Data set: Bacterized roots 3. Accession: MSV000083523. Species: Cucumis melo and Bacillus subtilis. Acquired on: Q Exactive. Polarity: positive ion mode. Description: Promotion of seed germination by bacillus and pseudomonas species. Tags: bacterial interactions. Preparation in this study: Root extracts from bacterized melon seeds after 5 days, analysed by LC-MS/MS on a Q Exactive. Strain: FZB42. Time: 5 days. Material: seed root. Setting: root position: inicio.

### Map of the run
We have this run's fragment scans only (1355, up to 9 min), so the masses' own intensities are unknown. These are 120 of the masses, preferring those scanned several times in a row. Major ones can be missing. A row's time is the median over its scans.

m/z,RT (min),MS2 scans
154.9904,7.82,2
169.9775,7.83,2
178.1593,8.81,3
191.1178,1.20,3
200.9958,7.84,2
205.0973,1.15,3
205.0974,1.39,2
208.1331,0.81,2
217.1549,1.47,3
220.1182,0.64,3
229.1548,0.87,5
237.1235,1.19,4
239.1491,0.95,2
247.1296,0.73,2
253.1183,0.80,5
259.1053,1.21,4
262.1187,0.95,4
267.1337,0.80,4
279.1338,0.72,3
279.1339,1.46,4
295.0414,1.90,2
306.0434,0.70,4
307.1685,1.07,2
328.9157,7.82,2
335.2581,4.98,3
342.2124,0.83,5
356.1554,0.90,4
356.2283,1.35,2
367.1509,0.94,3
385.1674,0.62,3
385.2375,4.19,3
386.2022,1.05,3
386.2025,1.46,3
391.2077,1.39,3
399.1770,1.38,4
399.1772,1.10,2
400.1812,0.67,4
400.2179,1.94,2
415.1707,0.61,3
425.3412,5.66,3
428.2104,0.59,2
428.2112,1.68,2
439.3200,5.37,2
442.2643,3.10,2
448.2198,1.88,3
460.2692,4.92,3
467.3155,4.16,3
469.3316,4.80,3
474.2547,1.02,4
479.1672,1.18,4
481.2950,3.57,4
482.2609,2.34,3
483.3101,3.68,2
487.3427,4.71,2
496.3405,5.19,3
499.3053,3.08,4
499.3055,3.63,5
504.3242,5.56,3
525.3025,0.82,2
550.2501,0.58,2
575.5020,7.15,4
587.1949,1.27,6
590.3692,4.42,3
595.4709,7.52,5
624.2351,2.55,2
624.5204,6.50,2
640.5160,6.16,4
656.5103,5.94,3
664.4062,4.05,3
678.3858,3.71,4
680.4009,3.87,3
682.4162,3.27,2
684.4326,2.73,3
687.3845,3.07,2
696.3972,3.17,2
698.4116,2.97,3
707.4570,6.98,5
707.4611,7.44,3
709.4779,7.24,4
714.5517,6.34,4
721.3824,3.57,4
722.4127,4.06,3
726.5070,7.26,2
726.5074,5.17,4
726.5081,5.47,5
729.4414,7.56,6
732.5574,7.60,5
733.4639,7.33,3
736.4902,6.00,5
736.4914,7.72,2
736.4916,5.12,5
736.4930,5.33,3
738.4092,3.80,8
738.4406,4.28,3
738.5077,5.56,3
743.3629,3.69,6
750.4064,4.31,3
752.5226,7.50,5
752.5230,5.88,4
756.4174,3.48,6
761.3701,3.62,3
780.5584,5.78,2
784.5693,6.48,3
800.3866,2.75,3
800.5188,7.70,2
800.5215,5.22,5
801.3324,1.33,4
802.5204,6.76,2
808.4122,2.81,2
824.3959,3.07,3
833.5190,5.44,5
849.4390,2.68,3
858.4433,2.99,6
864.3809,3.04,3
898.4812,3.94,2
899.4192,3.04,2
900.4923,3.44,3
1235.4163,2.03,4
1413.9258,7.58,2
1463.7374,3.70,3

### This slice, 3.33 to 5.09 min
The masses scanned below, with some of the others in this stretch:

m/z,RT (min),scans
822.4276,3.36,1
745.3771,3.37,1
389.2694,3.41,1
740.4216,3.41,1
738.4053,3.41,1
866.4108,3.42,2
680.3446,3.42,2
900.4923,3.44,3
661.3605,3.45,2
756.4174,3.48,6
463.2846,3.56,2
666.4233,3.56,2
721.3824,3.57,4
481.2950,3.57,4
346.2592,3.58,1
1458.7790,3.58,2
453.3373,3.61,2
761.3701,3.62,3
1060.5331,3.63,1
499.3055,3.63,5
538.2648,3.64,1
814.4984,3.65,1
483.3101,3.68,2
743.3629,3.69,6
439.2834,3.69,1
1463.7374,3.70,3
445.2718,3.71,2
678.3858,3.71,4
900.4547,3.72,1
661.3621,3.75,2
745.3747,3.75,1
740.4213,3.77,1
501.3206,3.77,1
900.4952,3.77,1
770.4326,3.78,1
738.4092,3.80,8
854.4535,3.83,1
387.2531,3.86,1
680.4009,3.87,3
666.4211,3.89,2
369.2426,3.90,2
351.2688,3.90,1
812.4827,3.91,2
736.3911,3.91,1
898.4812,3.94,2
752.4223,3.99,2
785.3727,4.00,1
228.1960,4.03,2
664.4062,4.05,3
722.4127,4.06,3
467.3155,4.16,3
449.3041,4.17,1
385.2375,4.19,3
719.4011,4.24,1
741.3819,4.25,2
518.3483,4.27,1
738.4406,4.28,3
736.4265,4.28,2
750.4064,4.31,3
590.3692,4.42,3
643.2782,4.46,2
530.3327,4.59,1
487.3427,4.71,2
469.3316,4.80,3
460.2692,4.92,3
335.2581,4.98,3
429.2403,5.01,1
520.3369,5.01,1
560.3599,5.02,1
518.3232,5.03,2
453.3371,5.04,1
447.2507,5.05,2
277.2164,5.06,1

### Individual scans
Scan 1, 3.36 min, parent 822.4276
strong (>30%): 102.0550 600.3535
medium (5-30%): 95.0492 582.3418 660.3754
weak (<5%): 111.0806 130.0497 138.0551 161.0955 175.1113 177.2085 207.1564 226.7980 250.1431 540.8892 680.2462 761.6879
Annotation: Mass differences fit C6H10O5 to 660.3754. Small ions: 102.0550 C4H8NO2+, 95.0492 C6H7O+.

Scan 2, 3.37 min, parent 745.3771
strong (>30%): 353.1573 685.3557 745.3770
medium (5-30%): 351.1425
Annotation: Tentatively CC(=O)OC(C)(C)C=CC(=O)C(C)(O)C1C(O)CC2(C)C3CC=C4C(CC(OC5OC(CO)C(O)C(O)C5O)C(O)C4(C)C)C3(C)C(=O)CC12C or a related isomer (C38H58O13, [M+Na]+). Likely class: Steroids and steroid derivatives.
Structure candidates for C38H58O13 [M+Na]+, most likely first:
CC(=O)OC(C)(C)C=CC(=O)C(C)(O)C1C(O)CC2(C)C3CC=C4C(CC(OC5OC(CO)C(O)C(O)C5O)C(O)C4(C)C)C3(C)C(=O)CC12C 37%
CC(=O)OC(C)(C)C=CC(=O)C(C)(O)C1C(O)CC2(C)C3CC=C4C(CC(O)C(OC5OC(CO)C(O)C(O)C5O)C4(C)C)C3(C)C(=O)CC12C (in silico) 4%
none of these 59%
Assigned peaks:
745.3770 C38H58NaO13+ (precursor)
685.3557 C36H54NaO11+ loss of C2H4O2
353.1573 C16H26NaO7+

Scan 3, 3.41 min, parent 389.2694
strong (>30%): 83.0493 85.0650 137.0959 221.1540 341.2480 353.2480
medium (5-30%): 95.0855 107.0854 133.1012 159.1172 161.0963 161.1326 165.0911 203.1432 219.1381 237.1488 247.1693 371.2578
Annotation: Composition C24H37O4+; not identified further.
Assigned peaks:
371.2578 C24H35O3+ loss of H2O
353.2480 C24H33O2+ loss of 2 H2O
341.2480 C23H33O2+ loss of CH4O2
247.1693 C16H23O2+ loss of C8H14O2
237.1488 C14H21O3+ loss of C10H16O
221.1540 C14H21O2+ loss of C10H16O2
219.1381 C14H19O2+ loss of C10H18O2
203.1432 C14H19O+ loss of C10H18O3
165.0911 C10H13O2+
161.1326 C12H17+
161.0963 C11H13O+
159.1172 C12H15+
137.0959 C9H13O+
133.1012 C10H13+
107.0854 C8H11+
95.0855 C7H11+
85.0650 C5H9O+
83.0493 C5H7O+

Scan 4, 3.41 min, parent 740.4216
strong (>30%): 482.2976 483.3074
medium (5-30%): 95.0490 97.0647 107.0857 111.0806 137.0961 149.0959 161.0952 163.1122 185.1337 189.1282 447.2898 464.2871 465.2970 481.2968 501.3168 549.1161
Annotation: Appears at about the same time as scan 2, and together they fit one molecule, C38H58O13, as [M+Na]+ there and [M+NH4]+ here. So this ion is probably C38H62NO13+.

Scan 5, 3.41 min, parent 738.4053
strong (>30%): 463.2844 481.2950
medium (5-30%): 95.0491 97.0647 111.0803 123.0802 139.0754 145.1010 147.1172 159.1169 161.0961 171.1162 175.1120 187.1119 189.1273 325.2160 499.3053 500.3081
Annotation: Level 3: C38H56O13 | [M+NH4]+ | Cucurbitacin B 2-O-beta-D-glucoside or isomer | CC(=O)OC(C)(C)C=CC(=O)C(C)(O)C1C(O)CC2(C)C3CC=C4C(CC(OC5OC(CO)C(O)C(O)C5O)C(=O)C4(C)C)C3(C)C(=O)CC12C. (Lipids and lipid-like molecules > Steroids and steroid derivatives).
Assigned peaks:
481.2950 C30H41O5+
325.2160 C22H29O2+
189.1273 C13H17O+
187.1119 C13H15O+
175.1120 C12H15O+
171.1162 C13H15+
161.0961 C11H13O+
159.1169 C12H15+
147.1172 C11H15+
145.1010 C11H13+
139.0754 C8H11O2+
123.0802 C8H11O+
111.0803 C7H11O+
97.0647 C6H9O+
95.0491 C6H7O+

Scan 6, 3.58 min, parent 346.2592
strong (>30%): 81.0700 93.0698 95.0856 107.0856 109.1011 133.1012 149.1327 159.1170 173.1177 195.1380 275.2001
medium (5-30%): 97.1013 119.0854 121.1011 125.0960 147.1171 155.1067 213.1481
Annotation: Ion C18H36NO5+, likely [M+NH4]+ of C18H32O5; structure open. Likely class: Fatty Acyls.
Assigned peaks:
275.2001 C18H27O2+
213.1481 C12H21O3+ loss of C6H15NO2
173.1177 C9H17O3+ loss of C9H19NO2
159.1170 C12H15+
155.1067 C9H15O2+ loss of C9H21NO3
149.1327 C11H17+
147.1171 C11H15+
133.1012 C10H13+
125.0960 C8H13O+
121.1011 C9H13+
119.0854 C9H11+
109.1011 C8H13+
107.0856 C8H11+
97.1013 C7H13+
95.0856 C7H11+
93.0698 C7H9+
81.0700 C6H9+

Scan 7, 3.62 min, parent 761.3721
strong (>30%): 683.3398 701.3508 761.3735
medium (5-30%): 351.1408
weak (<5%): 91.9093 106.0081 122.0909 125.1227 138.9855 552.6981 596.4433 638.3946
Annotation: Ion C38H58NaO14+, likely [M+Na]+ of C38H58O14; structure open. Likely class: Steroids and steroid derivatives.
Structure candidates for C38H58O14 [M+Na]+, most likely first:
CC(=O)OC(C)(C)C=CC(=O)C(C)(O)C1C(O)CC2(C)C3C(O)C=C4C(CC(OC5OC(CO)C(O)C(O)C5O)C(O)C4(C)C)C3(C)C(=O)CC12C (in silico) 10%
none of these 90%
Assigned peaks:
761.3735 C38H58NaO14+ (precursor)
701.3508 C36H54NaO12+ loss of C2H4O2
351.1408 C16H24NaO7+

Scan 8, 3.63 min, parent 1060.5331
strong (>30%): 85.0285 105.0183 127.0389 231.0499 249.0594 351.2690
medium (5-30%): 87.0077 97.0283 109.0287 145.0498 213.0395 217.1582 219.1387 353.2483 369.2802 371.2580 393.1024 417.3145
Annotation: Ion C51H82NO22+, likely [M+NH4]+ of C51H78O22; structure open.
Assigned peaks:
417.3145 C30H41O+
393.1024 C15H21O12+
371.2580 C24H35O3+
369.2802 C25H37O2+
353.2483 C24H33O2+
351.2690 C25H35O+
249.0594 C9H13O8+
231.0499 C9H11O7+
219.1387 C14H19O2+
217.1582 C15H21O+
213.0395 C9H9O6+
145.0498 C6H9O4+
127.0389 C6H7O3+
109.0287 C6H5O2+
105.0183 C3H5O4+
97.0283 C5H5O2+
87.0077 C3H3O3+
85.0285 C4H5O2+

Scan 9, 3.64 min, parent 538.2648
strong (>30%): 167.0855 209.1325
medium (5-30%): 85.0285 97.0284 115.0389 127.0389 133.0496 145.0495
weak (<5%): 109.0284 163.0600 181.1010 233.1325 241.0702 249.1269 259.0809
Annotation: Ion C27H40NO10+, likely [M+NH4]+ of C27H36O10; structure open.
Assigned peaks:
259.0809 C11H15O7+
233.1325 C18H17+
209.1325 C16H17+
181.1010 C14H13+
167.0855 C13H11+
145.0495 C6H9O4+
133.0496 C5H9O4+
127.0389 C6H7O3+
115.0389 C5H7O3+
97.0284 C5H5O2+
85.0285 C4H5O2+

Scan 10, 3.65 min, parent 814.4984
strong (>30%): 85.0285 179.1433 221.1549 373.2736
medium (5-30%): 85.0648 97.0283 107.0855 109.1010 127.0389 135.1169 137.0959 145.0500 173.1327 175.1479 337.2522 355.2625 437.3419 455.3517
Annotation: Ion C42H72NO14+, likely [M+NH4]+ of C42H68O14; structure open. Likely class: Steroids and steroid derivatives.
Structure candidates for C42H68O14 [M+NH4]+, most likely first:
CC(C)(O)C=CCC(C)(O)C1CCC2(C)C3CC=C4C(CCC(OC5OC(CO)C(O)C(O)C5OC5OC(CO)C(O)C(O)C5O)C4(C)C)C3(C)C(=O)CC12C (in silico) 9%
CC(C)(O)C=CCC(C)(O)C1CCC2(C)C3CC=C4C(CCC(OC5OC(COC6OC(CO)C(O)C(O)C6O)C(O)C(O)C5O)C4(C)C)C3(C)C(=O)CC12C (in silico) 4%
none of these 87%
Assigned peaks:
455.3517 C30H47O3+
437.3419 C30H45O2+
373.2736 C24H37O3+
355.2625 C24H35O2+
337.2522 C24H33O+
179.1433 C12H19O+
175.1479 C13H19+
173.1327 C13H17+
145.0500 C6H9O4+
137.0959 C9H13O+
135.1169 C10H15+
127.0389 C6H7O3+
109.1010 C8H13+
107.0855 C8H11+
97.0283 C5H5O2+
85.0648 C5H9O+
85.0285 C4H5O2+

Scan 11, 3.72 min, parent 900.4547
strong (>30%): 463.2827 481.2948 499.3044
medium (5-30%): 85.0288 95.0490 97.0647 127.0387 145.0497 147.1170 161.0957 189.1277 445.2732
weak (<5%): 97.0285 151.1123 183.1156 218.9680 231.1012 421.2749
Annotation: Ion C44H70NO18+, likely [M+NH4]+ of C44H66O18; structure open. Likely class: Steroids and steroid derivatives.
Structure candidates for C44H66O18 [M+NH4]+, most likely first:
CC(=O)OC(C)(C)C=CC(=O)C(C)(O)C1C(O)CC2(C)C3CC=C4C(CC(OC5OC(CO)C(O)C(O)C5OC5OC(CO)C(O)C(O)C5O)C(=O)C4(C)C)C3(C)C(=O)CC12C (in silico) 6%
CC(=O)OC(C)(C)C=CC(=O)C(C)(O)C1C(O)CC2(C)C3CC=C4C(CC(OC5OC(CO)C(OC6OC(CO)C(O)C(O)C6O)C(O)C5O)C(=O)C4(C)C)C3(C)C(=O)CC12C (in silico) 4%
none of these 90%
Assigned peaks:
499.3044 C30H43O6+
481.2948 C30H41O5+
463.2827 C30H39O4+
445.2732 C30H37O3+
421.2749 C28H37O3+
231.1012 C14H15O3+
189.1277 C13H17O+
161.0957 C11H13O+
151.1123 C10H15O+
147.1170 C11H15+
145.0497 C6H9O4+
127.0387 C6H7O3+
97.0647 C6H9O+
97.0285 C5H5O2+
95.0490 C6H7O+
85.0288 C4H5O2+

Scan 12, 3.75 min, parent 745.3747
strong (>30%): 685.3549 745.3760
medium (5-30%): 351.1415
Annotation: Likely Arvenin II, CC(=O)OC(C)(C)CCC(=O)C(C)(O)C1C(O)CC2(C)C3CC=C4C(CC(OC5OC(CO)C(O)C(O)C5O)C(=O)C4(C)C)C3(C)C(=O)CC12C or a close isomer (C38H58O13, [M+Na]+). Likely class: Steroids and steroid derivatives.
Structure candidates for C38H58O13 [M+Na]+, most likely first:
Arvenin II, CC(=O)OC(C)(C)CCC(=O)C(C)(O)C1C(O)CC2(C)C3CC=C4C(CC(OC5OC(CO)C(O)C(O)C5O)C(=O)C4(C)C)C3(C)C(=O)CC12C 45%
none of these 55%
Assigned peaks:
745.3760 C38H58NaO13+ (precursor)
685.3549 C36H54NaO11+ loss of C2H4O2
351.1415 C16H24NaO7+

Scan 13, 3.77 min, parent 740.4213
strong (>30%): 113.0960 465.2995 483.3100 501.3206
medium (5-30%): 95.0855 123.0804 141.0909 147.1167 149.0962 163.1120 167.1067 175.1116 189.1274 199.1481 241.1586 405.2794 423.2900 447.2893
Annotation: Appears at about the same time as scan 12, and together they fit one molecule, C38H58O13, as [M+Na]+ there and [M+NH4]+ here. That would make the ion C38H62NO13+.
Structure candidates for C38H58O13 [M+NH4]+, most likely first:
Arvenin II, CC(=O)OC(C)(C)CCC(=O)C(C)(O)C1C(O)CC2(C)C3CC=C4C(CC(OC5OC(CO)C(O)C(O)C5O)C(=O)C4(C)C)C3(C)C(=O)CC12C 26%
none of these 74%
Assigned peaks:
501.3206 C30H45O6+
483.3100 C30H43O5+
423.2900 C28H39O3+
405.2794 C28H37O2+
241.1586 C17H21O+
199.1481 C15H19+
189.1274 C13H17O+
175.1116 C12H15O+
167.1067 C10H15O2+
163.1120 C11H15O+
149.0962 C10H13O+
147.1167 C11H15+
141.0909 C8H13O2+
123.0804 C8H11O+
113.0960 C7H13O+
95.0855 C7H11+

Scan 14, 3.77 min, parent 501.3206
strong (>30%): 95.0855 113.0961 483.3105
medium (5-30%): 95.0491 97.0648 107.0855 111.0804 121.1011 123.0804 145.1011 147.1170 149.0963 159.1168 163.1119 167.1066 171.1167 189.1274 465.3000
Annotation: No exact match. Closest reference: Cucurbitacin D, CC(C)(O)C=CC(=O)C(C)(O)C1C(O)CC2(C)C3CC=C4C(CC(O)C(=O)C4(C)C)C3(C)C(=O)CC12C ([M+H-H2O]+ 499.3054), shifted by +2.0157 (+H2). Ion formula C30H45O6+. The scaffold is a hypothesis.
Assigned peaks:
483.3105 C30H43O5+ loss of H2O
465.3000 C30H41O4+ loss of 2 H2O
189.1274 C13H17O+
171.1167 C13H15+
167.1066 C10H15O2+
163.1119 C11H15O+
159.1168 C12H15+
149.0963 C10H13O+
147.1170 C11H15+
145.1011 C11H13+
123.0804 C8H11O+
121.1011 C9H13+
113.0961 C7H13O+
111.0804 C7H11O+
107.0855 C8H11+
97.0648 C6H9O+
95.0855 C7H11+
95.0491 C6H7O+

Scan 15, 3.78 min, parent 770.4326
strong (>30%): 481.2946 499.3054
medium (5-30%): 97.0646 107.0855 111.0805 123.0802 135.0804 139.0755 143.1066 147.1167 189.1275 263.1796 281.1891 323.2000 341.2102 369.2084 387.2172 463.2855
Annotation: Ion C39H64NO14+, likely [M+NH4]+ of C39H60O14; structure open. Likely class: Steroids and steroid derivatives.
Assigned peaks:
499.3054 C30H43O6+
387.2172 C23H31O5+
341.2102 C22H29O3+
323.2000 C22H27O2+
281.1891 C20H25O+
263.1796 C20H23+
189.1275 C13H17O+
147.1167 C11H15+
143.1066 C8H15O2+
139.0755 C8H11O2+
135.0804 C9H11O+
123.0802 C8H11O+
111.0805 C7H11O+
107.0855 C8H11+
97.0646 C6H9O+

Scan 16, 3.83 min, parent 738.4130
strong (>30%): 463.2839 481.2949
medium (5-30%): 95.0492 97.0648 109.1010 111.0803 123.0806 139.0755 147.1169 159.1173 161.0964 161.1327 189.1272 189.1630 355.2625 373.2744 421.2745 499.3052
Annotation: Small ions: 161.1327 C12H17+, 159.1173 C12H15+, 147.1169 C11H15+, 123.0806 C8H11O+, 109.1010 C8H13+, 97.0648 C6H9O+, 95.0492 C6H7O+.

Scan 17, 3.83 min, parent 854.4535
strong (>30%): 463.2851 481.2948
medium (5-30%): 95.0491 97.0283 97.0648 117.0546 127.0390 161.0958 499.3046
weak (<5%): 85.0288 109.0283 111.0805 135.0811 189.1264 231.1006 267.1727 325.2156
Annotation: Ion C43H68NO16+, likely [M+NH4]+ of C43H64O16; structure open. Likely class: Steroids and steroid derivatives.
Assigned peaks:
499.3046 C30H43O6+
481.2948 C30H41O5+
463.2851 C30H39O4+
325.2156 C22H29O2+
161.0958 C11H13O+
127.0390 C6H7O3+
117.0546 C5H9O3+
111.0805 C7H11O+
97.0648 C6H9O+
97.0283 C5H5O2+
95.0491 C6H7O+
85.0288 C4H5O2+

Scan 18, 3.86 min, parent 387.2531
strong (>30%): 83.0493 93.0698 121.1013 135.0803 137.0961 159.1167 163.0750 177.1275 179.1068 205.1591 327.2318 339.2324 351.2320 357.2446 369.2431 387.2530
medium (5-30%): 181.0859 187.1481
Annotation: Composition C24H35O4+; not identified further.
Assigned peaks:
387.2530 C24H35O4+ (precursor)
369.2431 C24H33O3+ loss of H2O
351.2320 C24H31O2+ loss of 2 H2O
339.2324 C23H31O2+ loss of CH4O2
327.2318 C22H31O2+ loss of C2H4O2
205.1591 C14H21O+ loss of C10H14O3
187.1481 C14H19+
181.0859 C10H13O3+
179.1068 C11H15O2+
177.1275 C12H17O+
163.0750 C10H11O2+
159.1167 C12H15+
137.0961 C9H13O+
135.0803 C9H11O+
121.1013 C9H13+
93.0698 C7H9+
83.0493 C5H7O+

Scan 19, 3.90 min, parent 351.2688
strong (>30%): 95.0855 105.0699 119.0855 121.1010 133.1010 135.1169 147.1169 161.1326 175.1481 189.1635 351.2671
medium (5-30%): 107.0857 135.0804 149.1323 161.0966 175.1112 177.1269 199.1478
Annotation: Composition C25H35O+; not identified further.
Assigned peaks:
351.2671 C25H35O+ (precursor)
199.1478 C15H19+ loss of C10H16O
189.1635 C14H21+ loss of C11H14O
177.1269 C12H17O+ loss of C13H18
175.1481 C13H19+ loss of C12H16O
175.1112 C12H15O+ loss of C13H20
161.1326 C12H17+ loss of C13H18O
161.0966 C11H13O+ loss of C14H22
149.1323 C11H17+
147.1169 C11H15+
135.1169 C10H15+
135.0804 C9H11O+
133.1010 C10H13+
121.1010 C9H13+
119.0855 C9H11+
107.0857 C8H11+
105.0699 C8H9+
95.0855 C7H11+

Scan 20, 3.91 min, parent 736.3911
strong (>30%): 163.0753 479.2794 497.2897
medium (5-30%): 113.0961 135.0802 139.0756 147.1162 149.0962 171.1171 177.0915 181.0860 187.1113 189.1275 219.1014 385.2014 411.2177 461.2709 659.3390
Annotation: Ion C38H58NO13+, likely [M+NH4]+ of C38H54O13; structure open. Likely class: Steroids and steroid derivatives.
Assigned peaks:
497.2897 C30H41O6+
479.2794 C30H39O5+
411.2177 C25H31O5+
385.2014 C23H29O5+
219.1014 C13H15O3+
189.1275 C13H17O+
187.1113 C13H15O+
181.0860 C10H13O3+
177.0915 C11H13O2+
171.1171 C13H15+
163.0753 C10H11O2+
149.0962 C10H13O+
147.1162 C11H15+
139.0756 C8H11O2+
135.0802 C9H11O+
113.0961 C7H13O+

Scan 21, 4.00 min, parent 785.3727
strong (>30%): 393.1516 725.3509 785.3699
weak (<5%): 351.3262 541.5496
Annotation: Tentative composition C40H58NaO14+.
Assigned peaks:
785.3699 C40H58NaO14+ (precursor)
725.3509 C38H54NaO12+ loss of C2H4O2
393.1516 C18H26NaO8+

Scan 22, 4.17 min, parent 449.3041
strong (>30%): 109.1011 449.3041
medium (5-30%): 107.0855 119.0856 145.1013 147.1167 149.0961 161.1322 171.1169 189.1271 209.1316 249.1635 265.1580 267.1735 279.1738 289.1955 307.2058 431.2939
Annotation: Tentative composition C30H41O3+. This ion alone may not settle the call.
Assigned peaks:
449.3041 C30H41O3+ (precursor)
431.2939 C30H39O2+ loss of H2O
307.2058 C22H27O+ loss of C8H14O2
289.1955 C22H25+ loss of C8H16O3
279.1738 C20H23O+ loss of C10H18O2
267.1735 C19H23O+ loss of C11H18O2
265.1580 C19H21O+ loss of C11H20O2
249.1635 C19H21+
209.1316 C16H17+
189.1271 C13H17O+
171.1169 C13H15+
161.1322 C12H17+
149.0961 C10H13O+
147.1167 C11H15+
145.1013 C11H13+
119.0856 C9H11+
109.1011 C8H13+
107.0855 C8H11+

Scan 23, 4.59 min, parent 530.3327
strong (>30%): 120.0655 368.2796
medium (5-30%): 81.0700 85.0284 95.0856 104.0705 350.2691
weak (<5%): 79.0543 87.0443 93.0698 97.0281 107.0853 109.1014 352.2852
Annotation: Tentative composition C27H48NO9+.
Assigned peaks:
368.2796 C21H38NO4+ loss of C6H10O5
350.2691 C21H36NO3+ loss of C6H12O6
120.0655 C4H10NO3+
104.0705 C4H10NO2+
95.0856 C7H11+
85.0284 C4H5O2+
81.0700 C6H9+

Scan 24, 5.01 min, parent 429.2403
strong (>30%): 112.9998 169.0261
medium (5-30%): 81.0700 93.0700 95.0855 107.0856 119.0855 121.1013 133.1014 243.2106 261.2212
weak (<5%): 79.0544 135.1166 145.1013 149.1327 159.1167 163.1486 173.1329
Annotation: Composition C22H38O6P+; not identified further. This ion alone may not settle the call.
Assigned peaks:
261.2212 C18H29O+ loss of C4H9O5P
243.2106 C18H27+ loss of C4H11O6P
169.0261 C4H10O5P+
149.1327 C11H17+
135.1166 C10H15+
133.1014 C10H13+
121.1013 C9H13+
119.0855 C9H11+
112.9998 CH6O4P+
107.0856 C8H11+
95.0855 C7H11+
93.0700 C7H9+
81.0700 C6H9+

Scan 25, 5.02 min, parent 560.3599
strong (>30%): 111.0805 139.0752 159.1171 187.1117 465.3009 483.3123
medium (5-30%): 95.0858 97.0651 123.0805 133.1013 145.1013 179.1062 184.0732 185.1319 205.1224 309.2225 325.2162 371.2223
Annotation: Ion C32H50NO7+, likely [M+NH4]+ of C32H46O7; structure open. Likely class: Steroids and steroid derivatives.
Structure candidates for C32H46O7 [M+NH4]+, most likely first:
CC(=O)OC(C)(C)C=CC(=O)C(C)(O)C1C(O)CC2(C)C3CC=C4C(C=C(O)CC4(C)C)C3(C)C(=O)CC12C 21%
CC(=O)OC(C)(C)C=CC(=O)C(C)(O)C1C(O)CC2(C)C3CC=C4C(C=C(O)C(=O)C4(C)C)C3(C)CCC12C 15%
16-deoxycucurbitacin B, CC(=O)OC(C)(C)C=CC(=O)C(C)(O)C1CCC2(C)C3CC=C4C(CC(O)C(=O)C4(C)C)C3(C)C(=O)CC12C 10%
none of these 54%
Assigned peaks:
483.3123 C30H43O5+ loss of C2H7NO2
465.3009 C30H41O4+
371.2223 C23H31O4+ loss of C9H19NO3
325.2162 C22H29O2+
309.2225 C22H29O+
205.1224 C13H17O2+
187.1117 C13H15O+
185.1319 C14H17+
179.1062 C11H15O2+
159.1171 C12H15+
145.1013 C11H13+
139.0752 C8H11O2+
133.1013 C10H13+
123.0805 C8H11O+
111.0805 C7H11O+
97.0651 C6H9O+
95.0858 C7H11+

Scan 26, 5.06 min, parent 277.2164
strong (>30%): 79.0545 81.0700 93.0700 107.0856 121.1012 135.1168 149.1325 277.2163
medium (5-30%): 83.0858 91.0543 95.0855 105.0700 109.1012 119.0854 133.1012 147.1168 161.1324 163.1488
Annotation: Composition C18H29O2+; not identified further.
Assigned peaks:
277.2163 C18H29O2+ (precursor)
163.1488 C12H19+ loss of C6H10O2
161.1324 C12H17+ loss of C6H12O2
149.1325 C11H17+ loss of C7H12O2
147.1168 C11H15+ loss of C7H14O2
135.1168 C10H15+ loss of C8H14O2
133.1012 C10H13+ loss of C8H16O2
121.1012 C9H13+ loss of C9H16O2
119.0854 C9H11+ loss of C9H18O2
109.1012 C8H13+ loss of C10H16O2
107.0856 C8H11+ loss of C10H18O2
105.0700 C8H9+ loss of C10H20O2
95.0855 C7H11+ loss of C11H18O2
93.0700 C7H9+ loss of C11H20O2
91.0543 C7H7+ loss of C11H22O2
83.0858 C6H11+ loss of C12H18O2
81.0700 C6H9+ loss of C12H20O2
79.0545 C6H7+ loss of C12H22O2

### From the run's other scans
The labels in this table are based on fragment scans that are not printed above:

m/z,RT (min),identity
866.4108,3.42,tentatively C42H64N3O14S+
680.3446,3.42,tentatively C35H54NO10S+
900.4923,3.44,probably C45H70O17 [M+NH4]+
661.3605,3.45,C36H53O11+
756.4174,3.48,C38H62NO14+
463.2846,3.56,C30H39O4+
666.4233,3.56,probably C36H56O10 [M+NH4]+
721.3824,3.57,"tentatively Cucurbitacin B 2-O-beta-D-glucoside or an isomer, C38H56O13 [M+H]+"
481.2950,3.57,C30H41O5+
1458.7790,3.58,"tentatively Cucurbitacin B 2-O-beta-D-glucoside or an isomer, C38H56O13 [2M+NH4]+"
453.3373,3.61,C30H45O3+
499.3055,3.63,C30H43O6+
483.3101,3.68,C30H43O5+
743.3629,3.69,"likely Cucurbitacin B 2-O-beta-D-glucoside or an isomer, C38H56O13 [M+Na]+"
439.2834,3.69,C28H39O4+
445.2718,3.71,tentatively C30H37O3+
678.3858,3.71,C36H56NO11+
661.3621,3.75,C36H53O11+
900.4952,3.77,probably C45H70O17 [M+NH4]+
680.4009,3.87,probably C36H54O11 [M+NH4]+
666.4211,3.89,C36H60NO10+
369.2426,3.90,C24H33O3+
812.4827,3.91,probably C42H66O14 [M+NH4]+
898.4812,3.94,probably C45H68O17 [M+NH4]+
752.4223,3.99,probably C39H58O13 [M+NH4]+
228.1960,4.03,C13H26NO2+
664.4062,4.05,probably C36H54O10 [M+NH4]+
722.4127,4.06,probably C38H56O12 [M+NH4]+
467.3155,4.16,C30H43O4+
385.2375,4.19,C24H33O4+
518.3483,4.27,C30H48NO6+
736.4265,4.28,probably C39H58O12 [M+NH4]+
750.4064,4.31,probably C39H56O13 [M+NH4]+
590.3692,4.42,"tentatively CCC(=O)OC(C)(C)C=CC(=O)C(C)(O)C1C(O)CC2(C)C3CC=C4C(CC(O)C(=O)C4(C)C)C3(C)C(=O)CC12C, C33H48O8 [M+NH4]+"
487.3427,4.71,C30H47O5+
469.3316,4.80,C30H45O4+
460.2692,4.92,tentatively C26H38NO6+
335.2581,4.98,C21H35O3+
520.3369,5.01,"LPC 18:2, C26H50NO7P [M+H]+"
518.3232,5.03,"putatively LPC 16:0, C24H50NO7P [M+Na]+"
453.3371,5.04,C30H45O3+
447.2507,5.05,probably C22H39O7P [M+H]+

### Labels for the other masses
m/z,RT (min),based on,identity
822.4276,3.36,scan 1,unknown
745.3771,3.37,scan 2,"tentatively CC(=O)OC(C)(C)C=CC(=O)C(C)(O)C1C(O)CC2(C)C3CC=C4C(CC(OC5OC(CO)C(O)C(O)C5O)C(O)C4(C)C)C3(C)C(=O)CC12C or an isomer, C38H58O13 [M+Na]+"
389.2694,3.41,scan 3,C24H37O4+
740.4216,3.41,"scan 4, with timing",probably [M+NH4]+ of the molecule that gives 745.3771 (C38H58O13)
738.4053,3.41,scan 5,"tentatively Cucurbitacin B 2-O-beta-D-glucoside or an isomer, C38H56O13 [M+NH4]+"
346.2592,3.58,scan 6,probably C18H32O5 [M+NH4]+
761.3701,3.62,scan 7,probably C38H58O14 [M+Na]+
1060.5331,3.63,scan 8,probably C51H78O22 [M+NH4]+
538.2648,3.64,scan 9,probably C27H36O10 [M+NH4]+
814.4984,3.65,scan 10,probably C42H68O14 [M+NH4]+
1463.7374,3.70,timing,probably [2M+Na]+ of the molecule that gives 743.3629 (likely Cucurbitacin B 2-O-beta-D-glucoside or an isomer)
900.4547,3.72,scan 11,probably C44H66O18 [M+NH4]+
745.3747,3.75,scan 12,"likely Arvenin II or an isomer, C38H58O13 [M+Na]+"
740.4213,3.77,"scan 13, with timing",probably [M+NH4]+ of the molecule that gives 745.3747 (likely Arvenin II or an isomer)
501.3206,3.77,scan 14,C30H45O6+
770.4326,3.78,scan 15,probably C39H60O14 [M+NH4]+
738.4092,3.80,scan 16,unknown
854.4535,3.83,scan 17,probably C43H64O16 [M+NH4]+
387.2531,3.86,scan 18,C24H35O4+
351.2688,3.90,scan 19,C25H35O+
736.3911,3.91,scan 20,probably C38H54O13 [M+NH4]+
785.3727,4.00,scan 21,tentatively C40H58NaO14+
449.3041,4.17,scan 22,tentatively C30H41O3+
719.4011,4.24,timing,probably [M+H]+ of the molecule that gives 736.4265 (C39H58O12)
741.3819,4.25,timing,probably [M+Na]+ of the molecule that gives 736.4265 (C39H58O12)
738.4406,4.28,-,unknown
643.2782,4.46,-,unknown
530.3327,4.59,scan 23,tentatively C27H48NO9+
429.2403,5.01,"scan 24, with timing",probably [M+H-H2O]+ of the molecule that gives 447.2507 (C22H39O7P)
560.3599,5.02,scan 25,probably C32H46O7 [M+NH4]+
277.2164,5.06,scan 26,C18H29O2+

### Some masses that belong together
- At 3.37 min, 2 masses probably come from one molecule, tentatively CC(=O)OC(C)(C)C=CC(=O)C(C)(O)C1C(O)CC2(C)C3CC=C4C(CC(OC5OC(CO)C(O)C(O)C5O)C(O)C4(C)C)C3(C)C(=O)CC12C or an isomer (C38H58O13): 745.3771 [M+Na]+ and 740.4216 [M+NH4]+.
- At 3.69 min, 2 masses probably come from one molecule, likely Cucurbitacin B 2-O-beta-D-glucoside or an isomer (C38H56O13): 743.3629 [M+Na]+ and 1463.7374 [2M+Na]+.
- At 3.75 min, 2 masses probably come from one molecule, likely Arvenin II or an isomer (C38H58O13): 745.3747 [M+Na]+ and 740.4213 [M+NH4]+.
- At 4.28 min, 3 masses probably come from one molecule, C39H58O12: 736.4265 [M+NH4]+, 719.4011 [M+H]+ and 741.3819 [M+Na]+.
- At 5.05 min, 2 masses probably come from one molecule, C22H39O7P: 447.2507 [M+H]+ and 429.2403 [M+H-H2O]+.